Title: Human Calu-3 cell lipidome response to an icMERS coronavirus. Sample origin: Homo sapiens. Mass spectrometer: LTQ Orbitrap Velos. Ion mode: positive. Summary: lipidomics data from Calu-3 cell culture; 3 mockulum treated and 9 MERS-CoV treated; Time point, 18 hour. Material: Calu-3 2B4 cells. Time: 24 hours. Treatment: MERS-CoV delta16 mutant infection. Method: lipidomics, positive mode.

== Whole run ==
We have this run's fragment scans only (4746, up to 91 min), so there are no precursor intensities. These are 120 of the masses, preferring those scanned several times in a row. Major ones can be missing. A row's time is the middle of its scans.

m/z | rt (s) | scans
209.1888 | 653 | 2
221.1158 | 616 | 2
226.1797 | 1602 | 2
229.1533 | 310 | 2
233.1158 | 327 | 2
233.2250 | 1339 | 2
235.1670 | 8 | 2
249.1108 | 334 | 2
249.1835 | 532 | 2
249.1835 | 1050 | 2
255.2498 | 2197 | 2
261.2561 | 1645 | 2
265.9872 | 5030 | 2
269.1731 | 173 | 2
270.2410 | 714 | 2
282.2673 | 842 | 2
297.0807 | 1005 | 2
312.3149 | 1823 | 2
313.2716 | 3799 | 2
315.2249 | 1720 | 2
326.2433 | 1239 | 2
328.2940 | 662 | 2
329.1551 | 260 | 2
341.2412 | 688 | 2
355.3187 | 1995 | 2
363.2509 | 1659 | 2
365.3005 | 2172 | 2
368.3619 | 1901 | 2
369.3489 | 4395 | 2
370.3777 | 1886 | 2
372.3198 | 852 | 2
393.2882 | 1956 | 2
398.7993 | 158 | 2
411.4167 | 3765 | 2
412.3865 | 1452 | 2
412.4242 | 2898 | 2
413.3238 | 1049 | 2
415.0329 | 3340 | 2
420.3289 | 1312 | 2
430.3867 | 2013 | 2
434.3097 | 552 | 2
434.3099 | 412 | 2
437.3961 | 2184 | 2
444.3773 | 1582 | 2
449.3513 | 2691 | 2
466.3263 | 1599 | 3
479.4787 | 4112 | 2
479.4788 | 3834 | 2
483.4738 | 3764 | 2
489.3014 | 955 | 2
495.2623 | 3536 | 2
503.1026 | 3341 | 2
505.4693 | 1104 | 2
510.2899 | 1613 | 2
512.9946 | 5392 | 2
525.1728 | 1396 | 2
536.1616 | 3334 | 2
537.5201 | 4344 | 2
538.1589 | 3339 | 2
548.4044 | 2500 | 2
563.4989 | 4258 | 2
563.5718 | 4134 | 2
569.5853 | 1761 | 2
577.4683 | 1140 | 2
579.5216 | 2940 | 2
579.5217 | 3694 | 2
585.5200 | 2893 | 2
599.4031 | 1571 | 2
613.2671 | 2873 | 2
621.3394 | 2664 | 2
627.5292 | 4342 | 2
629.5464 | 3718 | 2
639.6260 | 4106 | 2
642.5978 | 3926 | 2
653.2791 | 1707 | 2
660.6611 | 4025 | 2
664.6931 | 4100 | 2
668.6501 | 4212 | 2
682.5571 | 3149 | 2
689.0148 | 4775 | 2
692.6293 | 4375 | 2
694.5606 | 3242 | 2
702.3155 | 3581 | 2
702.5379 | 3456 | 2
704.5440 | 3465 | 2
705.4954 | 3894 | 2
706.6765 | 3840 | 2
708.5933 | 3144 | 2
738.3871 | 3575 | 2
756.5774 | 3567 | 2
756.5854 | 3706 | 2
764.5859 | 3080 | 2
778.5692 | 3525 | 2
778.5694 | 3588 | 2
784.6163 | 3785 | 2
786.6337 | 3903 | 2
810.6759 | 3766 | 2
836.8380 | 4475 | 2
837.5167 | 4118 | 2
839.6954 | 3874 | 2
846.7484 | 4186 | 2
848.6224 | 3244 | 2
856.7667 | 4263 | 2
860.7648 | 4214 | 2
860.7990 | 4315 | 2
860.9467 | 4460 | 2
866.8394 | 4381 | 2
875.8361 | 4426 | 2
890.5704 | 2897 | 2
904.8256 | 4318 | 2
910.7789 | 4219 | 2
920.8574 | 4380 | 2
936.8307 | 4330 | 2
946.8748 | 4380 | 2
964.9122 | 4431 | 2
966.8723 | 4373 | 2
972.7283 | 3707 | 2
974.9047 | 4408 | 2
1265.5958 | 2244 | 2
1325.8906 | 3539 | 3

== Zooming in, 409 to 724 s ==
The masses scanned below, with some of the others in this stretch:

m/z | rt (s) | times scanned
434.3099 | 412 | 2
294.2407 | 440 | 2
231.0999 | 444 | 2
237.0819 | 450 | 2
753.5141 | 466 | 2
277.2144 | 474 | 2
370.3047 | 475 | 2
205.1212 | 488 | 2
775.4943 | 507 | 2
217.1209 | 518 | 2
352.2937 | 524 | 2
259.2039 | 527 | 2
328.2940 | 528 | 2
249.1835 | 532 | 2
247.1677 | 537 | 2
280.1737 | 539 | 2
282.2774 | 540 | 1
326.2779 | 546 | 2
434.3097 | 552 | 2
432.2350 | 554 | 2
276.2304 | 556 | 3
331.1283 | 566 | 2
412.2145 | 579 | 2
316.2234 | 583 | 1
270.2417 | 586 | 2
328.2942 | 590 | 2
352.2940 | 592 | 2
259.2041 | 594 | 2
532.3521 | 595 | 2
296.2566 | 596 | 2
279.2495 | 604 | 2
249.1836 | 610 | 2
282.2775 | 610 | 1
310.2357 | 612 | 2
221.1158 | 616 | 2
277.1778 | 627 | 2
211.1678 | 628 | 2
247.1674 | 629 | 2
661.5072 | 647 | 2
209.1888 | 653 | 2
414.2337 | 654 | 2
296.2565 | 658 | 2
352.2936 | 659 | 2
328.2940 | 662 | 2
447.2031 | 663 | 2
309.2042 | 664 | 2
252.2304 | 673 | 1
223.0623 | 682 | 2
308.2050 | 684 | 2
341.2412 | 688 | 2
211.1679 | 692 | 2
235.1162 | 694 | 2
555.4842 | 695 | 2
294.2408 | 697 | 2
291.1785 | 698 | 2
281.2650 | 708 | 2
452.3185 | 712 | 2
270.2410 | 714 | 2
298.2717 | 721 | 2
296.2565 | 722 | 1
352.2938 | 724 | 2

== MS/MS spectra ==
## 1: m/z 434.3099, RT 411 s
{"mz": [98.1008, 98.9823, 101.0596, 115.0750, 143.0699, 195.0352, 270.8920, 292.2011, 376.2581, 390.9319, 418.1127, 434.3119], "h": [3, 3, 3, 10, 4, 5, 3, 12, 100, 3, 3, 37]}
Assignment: Ion formula probably C23H40N5O3+. This scan alone may not settle the call. Confidence 0.69.
Fragment ions: 115.0750 = C6H11O2+; 292.2011 = C16H26N3O2+; 376.2581 = C21H34N3O3+ (loss of C2H6N2); 434.3119 = precursor

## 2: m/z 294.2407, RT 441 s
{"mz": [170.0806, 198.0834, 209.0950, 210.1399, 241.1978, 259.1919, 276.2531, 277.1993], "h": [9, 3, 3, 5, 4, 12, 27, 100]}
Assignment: Ion formula C18H32NO2+; adduct and structure open. This scan alone may not settle the call. Much of the strong signal is not assigned to this ion.

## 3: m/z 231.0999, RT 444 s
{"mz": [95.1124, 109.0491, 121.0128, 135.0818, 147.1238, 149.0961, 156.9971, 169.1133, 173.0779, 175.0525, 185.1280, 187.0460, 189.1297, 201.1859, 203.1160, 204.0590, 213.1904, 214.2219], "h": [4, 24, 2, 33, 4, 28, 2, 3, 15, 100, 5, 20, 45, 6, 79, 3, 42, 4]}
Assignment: Ion formula C14H15O3+; adduct and structure open. This scan alone may not settle the call. Much of the strong signal is not assigned to this ion.

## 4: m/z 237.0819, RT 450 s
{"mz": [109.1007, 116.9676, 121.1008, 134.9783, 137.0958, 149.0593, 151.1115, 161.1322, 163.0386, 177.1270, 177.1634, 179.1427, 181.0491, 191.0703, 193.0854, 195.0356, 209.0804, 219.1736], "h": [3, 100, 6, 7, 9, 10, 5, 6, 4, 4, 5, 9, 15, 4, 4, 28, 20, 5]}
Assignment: Likely inorganic or metal-containing ion. Confidence 0.72.

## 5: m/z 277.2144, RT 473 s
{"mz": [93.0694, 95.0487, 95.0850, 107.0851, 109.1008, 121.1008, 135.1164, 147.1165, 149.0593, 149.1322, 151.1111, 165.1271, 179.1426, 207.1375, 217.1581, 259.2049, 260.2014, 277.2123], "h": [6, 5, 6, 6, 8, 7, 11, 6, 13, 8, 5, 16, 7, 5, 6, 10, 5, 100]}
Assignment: Ion formula C18H29O2+; adduct and structure open. Confidence 1.00.
Fragment ions: 93.0694 = C7H9+; 95.0487 = C6H7O+; 95.0850 = C7H11+; 107.0851 = C8H11+; 109.1008 = C8H13+; 121.1008 = C9H13+; 135.1164 = C10H15+; 147.1165 = C11H15+; 149.0593 = C9H9O2+; 149.1322 = C11H17+; 151.1111 = C10H15O+; 165.1271 = C11H17O+; 179.1426 = C12H19O+ (loss of C6H10O); 207.1375 = C13H19O2+ (loss of C5H10); 217.1581 = C15H21O+ (loss of C3H8O); 259.2049 = C18H27O+ (loss of H2O); 277.2123 = precursor

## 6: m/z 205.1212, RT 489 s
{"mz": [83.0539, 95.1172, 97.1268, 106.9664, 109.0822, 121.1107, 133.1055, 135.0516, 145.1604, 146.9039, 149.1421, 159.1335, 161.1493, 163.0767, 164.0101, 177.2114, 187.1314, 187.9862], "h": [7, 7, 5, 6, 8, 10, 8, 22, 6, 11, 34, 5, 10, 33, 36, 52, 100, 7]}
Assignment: Ion formula C13H17O2+; adduct and structure open. This scan alone may not settle the call. Much of the strong signal is not assigned to this ion.

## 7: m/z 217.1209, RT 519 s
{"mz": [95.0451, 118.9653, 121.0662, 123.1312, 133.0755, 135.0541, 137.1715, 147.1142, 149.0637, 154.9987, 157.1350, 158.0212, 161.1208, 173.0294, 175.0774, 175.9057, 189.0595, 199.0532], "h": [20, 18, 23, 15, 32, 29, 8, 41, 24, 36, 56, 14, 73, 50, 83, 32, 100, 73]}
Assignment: Ion formula C14H17O2+; adduct and structure open. This scan alone may not settle the call. Much of the strong signal is not assigned to this ion.

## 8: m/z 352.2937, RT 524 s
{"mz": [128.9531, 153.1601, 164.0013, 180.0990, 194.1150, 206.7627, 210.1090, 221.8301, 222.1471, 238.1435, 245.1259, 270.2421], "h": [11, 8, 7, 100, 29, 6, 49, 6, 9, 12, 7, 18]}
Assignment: Ion formula probably C20H38N3O2+. This scan alone may not settle the call.

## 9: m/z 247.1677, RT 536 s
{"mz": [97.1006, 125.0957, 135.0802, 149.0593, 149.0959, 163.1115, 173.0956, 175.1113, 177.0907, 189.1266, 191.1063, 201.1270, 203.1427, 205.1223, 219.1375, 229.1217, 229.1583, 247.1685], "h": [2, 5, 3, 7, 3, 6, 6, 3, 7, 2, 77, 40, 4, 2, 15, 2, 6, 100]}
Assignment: Ion formula C16H23O2+; adduct and structure open. Confidence 1.00.
Fragment ions: 125.0957 = C8H13O+; 135.0802 = C9H11O+; 149.0593 = C9H9O2+ (loss of C7H14); 149.0959 = C10H13O+ (loss of C6H10O); 163.1115 = C11H15O+ (loss of C5H8O); 173.0956 = C12H13O+ (loss of C4H10O); 175.1113 = C12H15O+ (loss of C4H8O); 177.0907 = C11H13O2+ (loss of C5H10); 191.1063 = C12H15O2+ (loss of C4H8); 201.1270 = C14H17O+ (loss of C2H6O); 203.1427 = C14H19O+ (loss of C2H4O); 219.1375 = C14H19O2+ (loss of C2H4); 229.1583 = C16H21O+ (loss of H2O); 247.1685 = precursor

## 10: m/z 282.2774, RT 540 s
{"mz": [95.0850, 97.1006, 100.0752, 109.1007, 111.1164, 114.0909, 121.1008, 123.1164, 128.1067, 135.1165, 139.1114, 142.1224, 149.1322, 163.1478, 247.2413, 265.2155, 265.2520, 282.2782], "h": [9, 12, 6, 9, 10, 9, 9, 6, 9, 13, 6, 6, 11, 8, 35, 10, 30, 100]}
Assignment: [M+H]+ of FA 18:1 amide, C18H35NO; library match, given at the level the spectrum supports. The chain is known only by its carbons and double bonds. Class: fatty acid amide.
Fragment ions: 95.0850 = C7H11+; 97.1006 = C7H13+; 100.0752 = C5H10NO+; 109.1007 = C8H13+; 111.1164 = C8H15+; 114.0909 = C6H12NO+; 121.1008 = C9H13+; 123.1164 = C9H15+; 128.1067 = C7H14NO+; 135.1165 = C10H15+; 139.1114 = C9H15O+; 142.1224 = C8H16NO+; 149.1322 = C11H17+; 247.2413 = C18H31+ (loss of H2O + NH3); 265.2520 = C18H33O+ (loss of NH3); 282.2782 = precursor

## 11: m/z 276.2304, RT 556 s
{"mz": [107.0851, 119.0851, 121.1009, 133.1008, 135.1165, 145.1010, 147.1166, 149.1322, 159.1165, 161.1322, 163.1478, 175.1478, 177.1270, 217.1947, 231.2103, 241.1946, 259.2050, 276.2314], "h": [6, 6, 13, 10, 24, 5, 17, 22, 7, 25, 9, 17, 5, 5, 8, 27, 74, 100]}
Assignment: Ion formula C18H30NO+; adduct and structure open. Confidence 0.98.
Fragment ions: 107.0851 = C8H11+; 119.0851 = C9H11+; 121.1009 = C9H13+; 133.1008 = C10H13+; 135.1165 = C10H15+; 145.1010 = C11H13+; 147.1166 = C11H15+; 149.1322 = C11H17+; 159.1165 = C12H15+; 161.1322 = C12H17+; 163.1478 = C12H19+; 175.1478 = C13H19+; 177.1270 = C12H17O+ (loss of C6H13N); 217.1947 = C16H25+ (loss of C2H5NO); 231.2103 = C17H27+ (loss of CH3NO); 241.1946 = C18H25+ (loss of H2O + NH3); 259.2050 = C18H27O+ (loss of NH3); 276.2314 = precursor

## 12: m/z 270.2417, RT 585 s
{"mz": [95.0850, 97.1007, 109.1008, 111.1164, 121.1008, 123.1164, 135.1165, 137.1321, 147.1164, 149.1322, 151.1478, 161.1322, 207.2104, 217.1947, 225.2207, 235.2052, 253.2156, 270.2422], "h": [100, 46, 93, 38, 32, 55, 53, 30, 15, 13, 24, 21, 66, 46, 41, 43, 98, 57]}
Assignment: Ion formula C16H32NO2+; adduct and structure open. Confidence 0.99.
Fragment ions: 95.0850 = C7H11+; 97.1007 = C7H13+; 109.1008 = C8H13+; 111.1164 = C8H15+; 121.1008 = C9H13+; 123.1164 = C9H15+; 135.1165 = C10H15+; 137.1321 = C10H17+; 147.1164 = C11H15+; 151.1478 = C11H19+; 207.2104 = C15H27+ (loss of CH5NO2); 217.1947 = C16H25+ (loss of 2 H2O + NH3); 225.2207 = C15H29O+ (loss of CH3NO); 235.2052 = C16H27O+ (loss of H2O + NH3); 253.2156 = C16H29O2+ (loss of NH3); 270.2422 = precursor

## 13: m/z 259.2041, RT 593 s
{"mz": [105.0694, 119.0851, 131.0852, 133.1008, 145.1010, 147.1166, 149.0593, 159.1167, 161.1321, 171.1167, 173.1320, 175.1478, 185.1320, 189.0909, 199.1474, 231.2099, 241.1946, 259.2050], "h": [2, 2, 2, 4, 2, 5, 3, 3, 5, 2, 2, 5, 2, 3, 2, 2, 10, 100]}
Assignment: Ion formula C18H27O+; adduct and structure open. Confidence 1.00.
Fragment ions: 105.0694 = C8H9+; 119.0851 = C9H11+; 131.0852 = C10H11+; 133.1008 = C10H13+; 145.1010 = C11H13+; 147.1166 = C11H15+; 159.1167 = C12H15+; 161.1321 = C12H17+ (loss of C6H10O); 171.1167 = C13H15+ (loss of C5H12O); 173.1320 = C13H17+ (loss of C5H10O); 175.1478 = C13H19+ (loss of C5H8O); 185.1320 = C14H17+ (loss of C4H10O); 199.1474 = C15H19+ (loss of C3H8O); 231.2099 = C17H27+ (loss of CO); 241.1946 = C18H25+ (loss of H2O); 259.2050 = precursor

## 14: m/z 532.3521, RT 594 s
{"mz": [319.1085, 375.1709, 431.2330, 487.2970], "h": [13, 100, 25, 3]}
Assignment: Best formula C31H50NO4P as [M+H]+; not identified further.
Fragment ions: 319.1085 = C17H20O4P+; 375.1709 = C21H28O4P+; 431.2330 = C25H36O4P+

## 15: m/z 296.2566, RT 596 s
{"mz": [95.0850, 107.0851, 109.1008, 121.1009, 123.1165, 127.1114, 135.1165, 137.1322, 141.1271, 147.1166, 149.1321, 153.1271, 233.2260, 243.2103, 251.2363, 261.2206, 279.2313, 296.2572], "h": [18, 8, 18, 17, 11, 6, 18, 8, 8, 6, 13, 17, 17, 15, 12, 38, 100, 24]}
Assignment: Ion formula C18H34NO2+; adduct and structure open. Confidence 1.00.
Fragment ions: 95.0850 = C7H11+; 107.0851 = C8H11+; 109.1008 = C8H13+; 121.1009 = C9H13+; 123.1165 = C9H15+; 127.1114 = C8H15O+; 135.1165 = C10H15+; 137.1322 = C10H17+; 141.1271 = C9H17O+; 147.1166 = C11H15+; 149.1321 = C11H17+; 153.1271 = C10H17O+; 233.2260 = C17H29+ (loss of CH5NO2); 243.2103 = C18H27+ (loss of 2 H2O + NH3); 251.2363 = C17H31O+ (loss of CH3NO); 261.2206 = C18H29O+ (loss of H2O + NH3); 279.2313 = C18H31O2+ (loss of NH3); 296.2572 = precursor

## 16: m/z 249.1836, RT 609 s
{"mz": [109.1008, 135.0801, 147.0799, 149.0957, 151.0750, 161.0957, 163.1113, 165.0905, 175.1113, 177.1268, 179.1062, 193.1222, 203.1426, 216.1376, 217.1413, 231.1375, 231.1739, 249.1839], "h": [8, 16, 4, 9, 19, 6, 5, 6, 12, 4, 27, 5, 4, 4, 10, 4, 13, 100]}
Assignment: Ion C16H25O2+, likely [M+H]+ of C16H24O2; structure open. Confidence 0.95.
Fragment ions: 109.1008 = C8H13+; 135.0801 = C9H11O+; 147.0799 = C10H11O+; 149.0957 = C10H13O+; 151.0750 = C9H11O2+ (loss of C7H14); 161.0957 = C11H13O+ (loss of C5H12O); 163.1113 = C11H15O+ (loss of C5H10O); 165.0905 = C10H13O2+ (loss of C6H12); 175.1113 = C12H15O+ (loss of C4H10O); 177.1268 = C12H17O+ (loss of C4H8O); 179.1062 = C11H15O2+ (loss of C5H10); 193.1222 = C12H17O2+ (loss of C4H8); 203.1426 = C14H19O+ (loss of C2H6O); 231.1739 = C16H23O+ (loss of H2O); 249.1839 = precursor

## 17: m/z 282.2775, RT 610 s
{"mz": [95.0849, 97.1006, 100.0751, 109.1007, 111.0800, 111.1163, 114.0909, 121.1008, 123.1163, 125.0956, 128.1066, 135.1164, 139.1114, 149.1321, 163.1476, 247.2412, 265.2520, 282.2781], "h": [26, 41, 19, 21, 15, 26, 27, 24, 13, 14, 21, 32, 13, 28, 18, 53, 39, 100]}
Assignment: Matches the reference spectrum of FA 18:1 amide: C18H35NO, ion [M+H]+. Double-bond position and branching are not determined. Class: fatty acid amide.
Fragment ions: 95.0849 = C7H11+; 97.1006 = C7H13+; 100.0751 = C5H10NO+; 109.1007 = C8H13+; 111.0800 = C7H11O+; 111.1163 = C8H15+; 114.0909 = C6H12NO+; 121.1008 = C9H13+; 123.1163 = C9H15+; 125.0956 = C8H13O+; 128.1066 = C7H14NO+; 135.1164 = C10H15+; 139.1114 = C9H15O+; 149.1321 = C11H17+; 247.2412 = C18H31+ (loss of H2O + NH3); 265.2520 = C18H33O+ (loss of NH3); 282.2781 = precursor

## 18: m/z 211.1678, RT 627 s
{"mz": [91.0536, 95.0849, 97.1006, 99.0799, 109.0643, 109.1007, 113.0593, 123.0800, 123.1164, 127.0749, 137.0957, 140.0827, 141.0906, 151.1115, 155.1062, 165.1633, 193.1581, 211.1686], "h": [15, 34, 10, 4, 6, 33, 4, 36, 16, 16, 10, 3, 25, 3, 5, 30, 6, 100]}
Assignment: Ion C13H23O2+, likely [M+H]+ of C13H22O2; structure open. Confidence 0.96.
Structure candidates for C13H22O2 [M+H]+, most likely first: 2-heptyl-3,4-dimethyl-2H-furan-5-one, CCCCCCCC1OC(=O)C(C)=C1C 0.18; 5-methyl-3-(5-methylheptyl)furan-2(5H)-one, CCC(C)CCCCC1=CC(C)OC1=O 0.07; other 0.75
Fragment ions: 91.0536 = C7H7+; 95.0849 = C7H11+; 97.1006 = C7H13+; 99.0799 = C6H11O+; 109.0643 = C7H9O+; 109.1007 = C8H13+; 113.0593 = C6H9O2+ (loss of C7H14); 123.0800 = C8H11O+ (loss of C5H12O); 123.1164 = C9H15+ (loss of C4H8O2); 127.0749 = C7H11O2+ (loss of C6H12); 137.0957 = C9H13O+ (loss of C4H10O); 141.0906 = C8H13O2+ (loss of C5H10); 151.1115 = C10H15O+ (loss of C3H8O); 155.1062 = C9H15O2+ (loss of C4H8); 165.1633 = C12H21+ (loss of CH2O2); 193.1581 = C13H21O+ (loss of H2O); 211.1686 = precursor

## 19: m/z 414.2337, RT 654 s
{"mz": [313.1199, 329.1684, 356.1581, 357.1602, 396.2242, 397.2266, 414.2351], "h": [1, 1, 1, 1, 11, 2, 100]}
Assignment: Ion C21H33N3NaO4+, likely [M+Na]+ of C21H33N3O4; structure open. Confidence 0.92. Likely class: Benzene and substituted derivatives. This ion alone may not settle the call.
Fragment ions: 356.1581 = C17H23N3NaO4+ (loss of C4H10); 396.2242 = C21H31N3NaO3+ (loss of H2O); 414.2351 = precursor

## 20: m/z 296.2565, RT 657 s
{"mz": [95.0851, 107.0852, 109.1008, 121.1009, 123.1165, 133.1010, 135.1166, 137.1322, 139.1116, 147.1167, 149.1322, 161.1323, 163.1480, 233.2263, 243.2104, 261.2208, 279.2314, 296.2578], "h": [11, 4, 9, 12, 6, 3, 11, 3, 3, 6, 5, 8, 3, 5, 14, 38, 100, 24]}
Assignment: Ion formula C18H34NO2+; adduct and structure open. Confidence 1.00.
Fragment ions: 95.0851 = C7H11+; 109.1008 = C8H13+; 121.1009 = C9H13+; 123.1165 = C9H15+; 135.1166 = C10H15+; 147.1167 = C11H15+; 149.1322 = C11H17+; 161.1323 = C12H17+; 233.2263 = C17H29+ (loss of CH5NO2); 243.2104 = C18H27+ (loss of 2 H2O + NH3); 261.2208 = C18H29O+ (loss of H2O + NH3); 279.2314 = C18H31O2+ (loss of NH3); 296.2578 = precursor

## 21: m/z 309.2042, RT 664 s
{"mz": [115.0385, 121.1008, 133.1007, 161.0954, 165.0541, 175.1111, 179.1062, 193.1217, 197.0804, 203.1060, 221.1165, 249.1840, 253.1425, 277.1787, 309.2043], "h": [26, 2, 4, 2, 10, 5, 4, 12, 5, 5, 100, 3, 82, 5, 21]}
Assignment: Ion formula C18H29O4+; adduct and structure open. Confidence 0.99.
Fragment ions: 115.0385 = C5H7O3+; 165.0541 = C9H9O3+; 175.1111 = C12H15O+; 179.1062 = C11H15O2+; 193.1217 = C12H17O2+; 197.0804 = C10H13O4+; 221.1165 = C13H17O3+ (loss of C5H12O); 253.1425 = C14H21O4+ (loss of C4H8); 277.1787 = C17H25O3+ (loss of CH4O); 309.2043 = precursor

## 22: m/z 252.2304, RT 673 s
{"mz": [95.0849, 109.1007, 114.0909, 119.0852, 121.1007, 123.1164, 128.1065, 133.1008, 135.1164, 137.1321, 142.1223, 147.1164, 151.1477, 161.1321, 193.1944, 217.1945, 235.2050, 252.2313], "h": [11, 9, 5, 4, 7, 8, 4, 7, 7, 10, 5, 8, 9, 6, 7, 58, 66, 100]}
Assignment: Ion formula C16H30NO+; adduct and structure open. Confidence 0.98. Likely class: Fatty Acyls.
Fragment ions: 95.0849 = C7H11+; 109.1007 = C8H13+; 114.0909 = C6H12NO+; 119.0852 = C9H11+; 121.1007 = C9H13+; 123.1164 = C9H15+; 128.1065 = C7H14NO+; 133.1008 = C10H13+; 135.1164 = C10H15+; 137.1321 = C10H17+; 142.1223 = C8H16NO+; 151.1477 = C11H19+; 193.1944 = C14H25+ (loss of C2H5NO); 217.1945 = C16H25+ (loss of H2O + NH3); 235.2050 = C16H27O+ (loss of NH3); 252.2313 = precursor

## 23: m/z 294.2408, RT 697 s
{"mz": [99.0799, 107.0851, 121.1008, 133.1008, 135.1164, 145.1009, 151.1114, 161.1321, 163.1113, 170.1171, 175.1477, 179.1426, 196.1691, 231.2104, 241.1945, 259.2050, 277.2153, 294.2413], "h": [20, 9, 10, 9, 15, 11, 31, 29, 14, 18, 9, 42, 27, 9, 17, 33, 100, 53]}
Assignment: Ion formula C18H32NO2+; adduct and structure open. Confidence 1.00.
Fragment ions: 99.0799 = C6H11O+; 107.0851 = C8H11+; 121.1008 = C9H13+; 133.1008 = C10H13+; 135.1164 = C10H15+; 145.1009 = C11H13+; 151.1114 = C10H15O+; 161.1321 = C12H17+; 163.1113 = C11H15O+; 170.1171 = C9H16NO2+; 175.1477 = C13H19+; 179.1426 = C12H19O+; 196.1691 = C12H22NO+ (loss of C6H10O); 231.2104 = C17H27+ (loss of CH5NO2); 241.1945 = C18H25+ (loss of 2 H2O + NH3); 259.2050 = C18H27O+ (loss of H2O + NH3); 277.2153 = C18H29O2+ (loss of NH3); 294.2413 = precursor

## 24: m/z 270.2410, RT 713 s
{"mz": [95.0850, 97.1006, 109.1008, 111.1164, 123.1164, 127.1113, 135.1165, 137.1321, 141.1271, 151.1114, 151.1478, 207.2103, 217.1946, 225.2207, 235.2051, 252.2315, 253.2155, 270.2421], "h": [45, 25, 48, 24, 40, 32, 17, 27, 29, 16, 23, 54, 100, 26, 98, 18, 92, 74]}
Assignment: Ion formula C16H32NO2+; adduct and structure open. Confidence 0.99.
Fragment ions: 95.0850 = C7H11+; 97.1006 = C7H13+; 109.1008 = C8H13+; 111.1164 = C8H15+; 123.1164 = C9H15+; 127.1113 = C8H15O+; 135.1165 = C10H15+; 137.1321 = C10H17+; 141.1271 = C9H17O+; 151.1478 = C11H19+; 207.2103 = C15H27+ (loss of CH5NO2); 217.1946 = C16H25+ (loss of 2 H2O + NH3); 225.2207 = C15H29O+ (loss of CH3NO); 235.2051 = C16H27O+ (loss of H2O + NH3); 252.2315 = C16H30NO+ (loss of H2O); 253.2155 = C16H29O2+ (loss of NH3); 270.2421 = precursor

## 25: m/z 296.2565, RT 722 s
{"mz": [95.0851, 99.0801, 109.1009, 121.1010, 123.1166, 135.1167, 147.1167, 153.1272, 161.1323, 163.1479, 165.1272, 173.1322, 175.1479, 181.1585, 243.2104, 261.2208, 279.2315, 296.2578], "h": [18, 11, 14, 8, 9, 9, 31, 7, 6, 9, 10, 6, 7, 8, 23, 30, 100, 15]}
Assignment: Ion formula C18H34NO2+; adduct and structure open. Confidence 1.00. Likely class: Fatty Acyls.
Fragment ions: 95.0851 = C7H11+; 99.0801 = C6H11O+; 109.1009 = C8H13+; 121.1010 = C9H13+; 123.1166 = C9H15+; 135.1167 = C10H15+; 147.1167 = C11H15+; 153.1272 = C10H17O+; 161.1323 = C12H17+; 163.1479 = C12H19+; 165.1272 = C11H17O+; 181.1585 = C12H21O+; 243.2104 = C18H27+ (loss of 2 H2O + NH3); 261.2208 = C18H29O+ (loss of H2O + NH3); 279.2315 = C18H31O2+ (loss of NH3); 296.2578 = precursor

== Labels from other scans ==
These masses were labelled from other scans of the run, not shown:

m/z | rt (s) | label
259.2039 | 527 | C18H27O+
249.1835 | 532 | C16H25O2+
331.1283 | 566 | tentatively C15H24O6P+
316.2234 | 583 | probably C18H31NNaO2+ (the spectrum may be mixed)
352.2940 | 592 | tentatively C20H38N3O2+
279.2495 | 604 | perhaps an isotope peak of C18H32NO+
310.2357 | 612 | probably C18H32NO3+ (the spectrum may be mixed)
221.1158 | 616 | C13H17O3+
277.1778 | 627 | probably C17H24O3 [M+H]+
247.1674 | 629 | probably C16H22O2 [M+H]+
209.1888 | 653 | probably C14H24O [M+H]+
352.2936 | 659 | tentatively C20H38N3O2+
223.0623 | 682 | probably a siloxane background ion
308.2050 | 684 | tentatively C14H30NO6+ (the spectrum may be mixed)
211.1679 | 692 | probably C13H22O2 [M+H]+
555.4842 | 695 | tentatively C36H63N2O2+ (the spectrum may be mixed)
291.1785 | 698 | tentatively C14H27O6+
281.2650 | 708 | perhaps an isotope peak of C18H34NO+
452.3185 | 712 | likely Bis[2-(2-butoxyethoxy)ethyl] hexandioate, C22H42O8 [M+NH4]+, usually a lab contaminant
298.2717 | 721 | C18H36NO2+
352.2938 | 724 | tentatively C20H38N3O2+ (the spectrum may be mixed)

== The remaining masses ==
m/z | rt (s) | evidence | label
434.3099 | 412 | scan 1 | tentatively C23H40N5O3+
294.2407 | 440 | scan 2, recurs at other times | probably C18H32NO2+ (the spectrum may be mixed) (perhaps background, or a peak's tail)
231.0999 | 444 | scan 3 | probably C14H15O3+ (the spectrum may be mixed)
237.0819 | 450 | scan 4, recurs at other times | probably an inorganic or metal-containing ion (perhaps background, or a peak's tail)
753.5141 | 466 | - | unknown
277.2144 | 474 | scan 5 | C18H29O2+
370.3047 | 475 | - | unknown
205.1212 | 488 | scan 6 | probably C13H17O2+ (the spectrum may be mixed)
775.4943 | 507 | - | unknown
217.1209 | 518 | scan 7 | probably C14H17O2+ (the spectrum may be mixed)
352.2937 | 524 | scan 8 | tentatively C20H38N3O2+
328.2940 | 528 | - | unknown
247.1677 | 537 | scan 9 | C16H23O2+
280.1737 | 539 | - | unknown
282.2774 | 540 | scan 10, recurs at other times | putatively FA 18:1 amide, C18H35NO [M+H]+, usually a lab contaminant (perhaps background, or a peak's tail)
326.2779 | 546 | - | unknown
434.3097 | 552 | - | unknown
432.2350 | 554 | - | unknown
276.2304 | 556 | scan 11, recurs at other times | C18H30NO+ (perhaps background, or a peak's tail)
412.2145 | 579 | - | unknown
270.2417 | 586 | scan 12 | C16H32NO2+
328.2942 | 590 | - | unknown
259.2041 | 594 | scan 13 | C18H27O+
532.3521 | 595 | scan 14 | probably C31H50NO4P [M+H]+
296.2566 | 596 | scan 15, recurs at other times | C18H34NO2+ (perhaps background, or a peak's tail)
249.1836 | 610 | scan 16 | probably C16H24O2 [M+H]+
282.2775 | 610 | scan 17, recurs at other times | putatively FA 18:1 amide, C18H35NO [M+H]+, usually a lab contaminant (perhaps background, or a peak's tail)
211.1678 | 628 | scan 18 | probably C13H22O2 [M+H]+
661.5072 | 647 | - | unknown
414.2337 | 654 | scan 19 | probably C21H33N3O4 [M+Na]+
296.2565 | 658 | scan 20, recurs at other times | C18H34NO2+ (perhaps background, or a peak's tail)
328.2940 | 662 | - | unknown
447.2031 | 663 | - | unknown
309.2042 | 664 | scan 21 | C18H29O4+
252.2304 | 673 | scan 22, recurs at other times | C16H30NO+ (perhaps background, or a peak's tail)
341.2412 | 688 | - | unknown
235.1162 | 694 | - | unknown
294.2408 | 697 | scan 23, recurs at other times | C18H32NO2+ (perhaps background, or a peak's tail)
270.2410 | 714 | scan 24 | C16H32NO2+
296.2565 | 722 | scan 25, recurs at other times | C18H34NO2+ (perhaps background, or a peak's tail)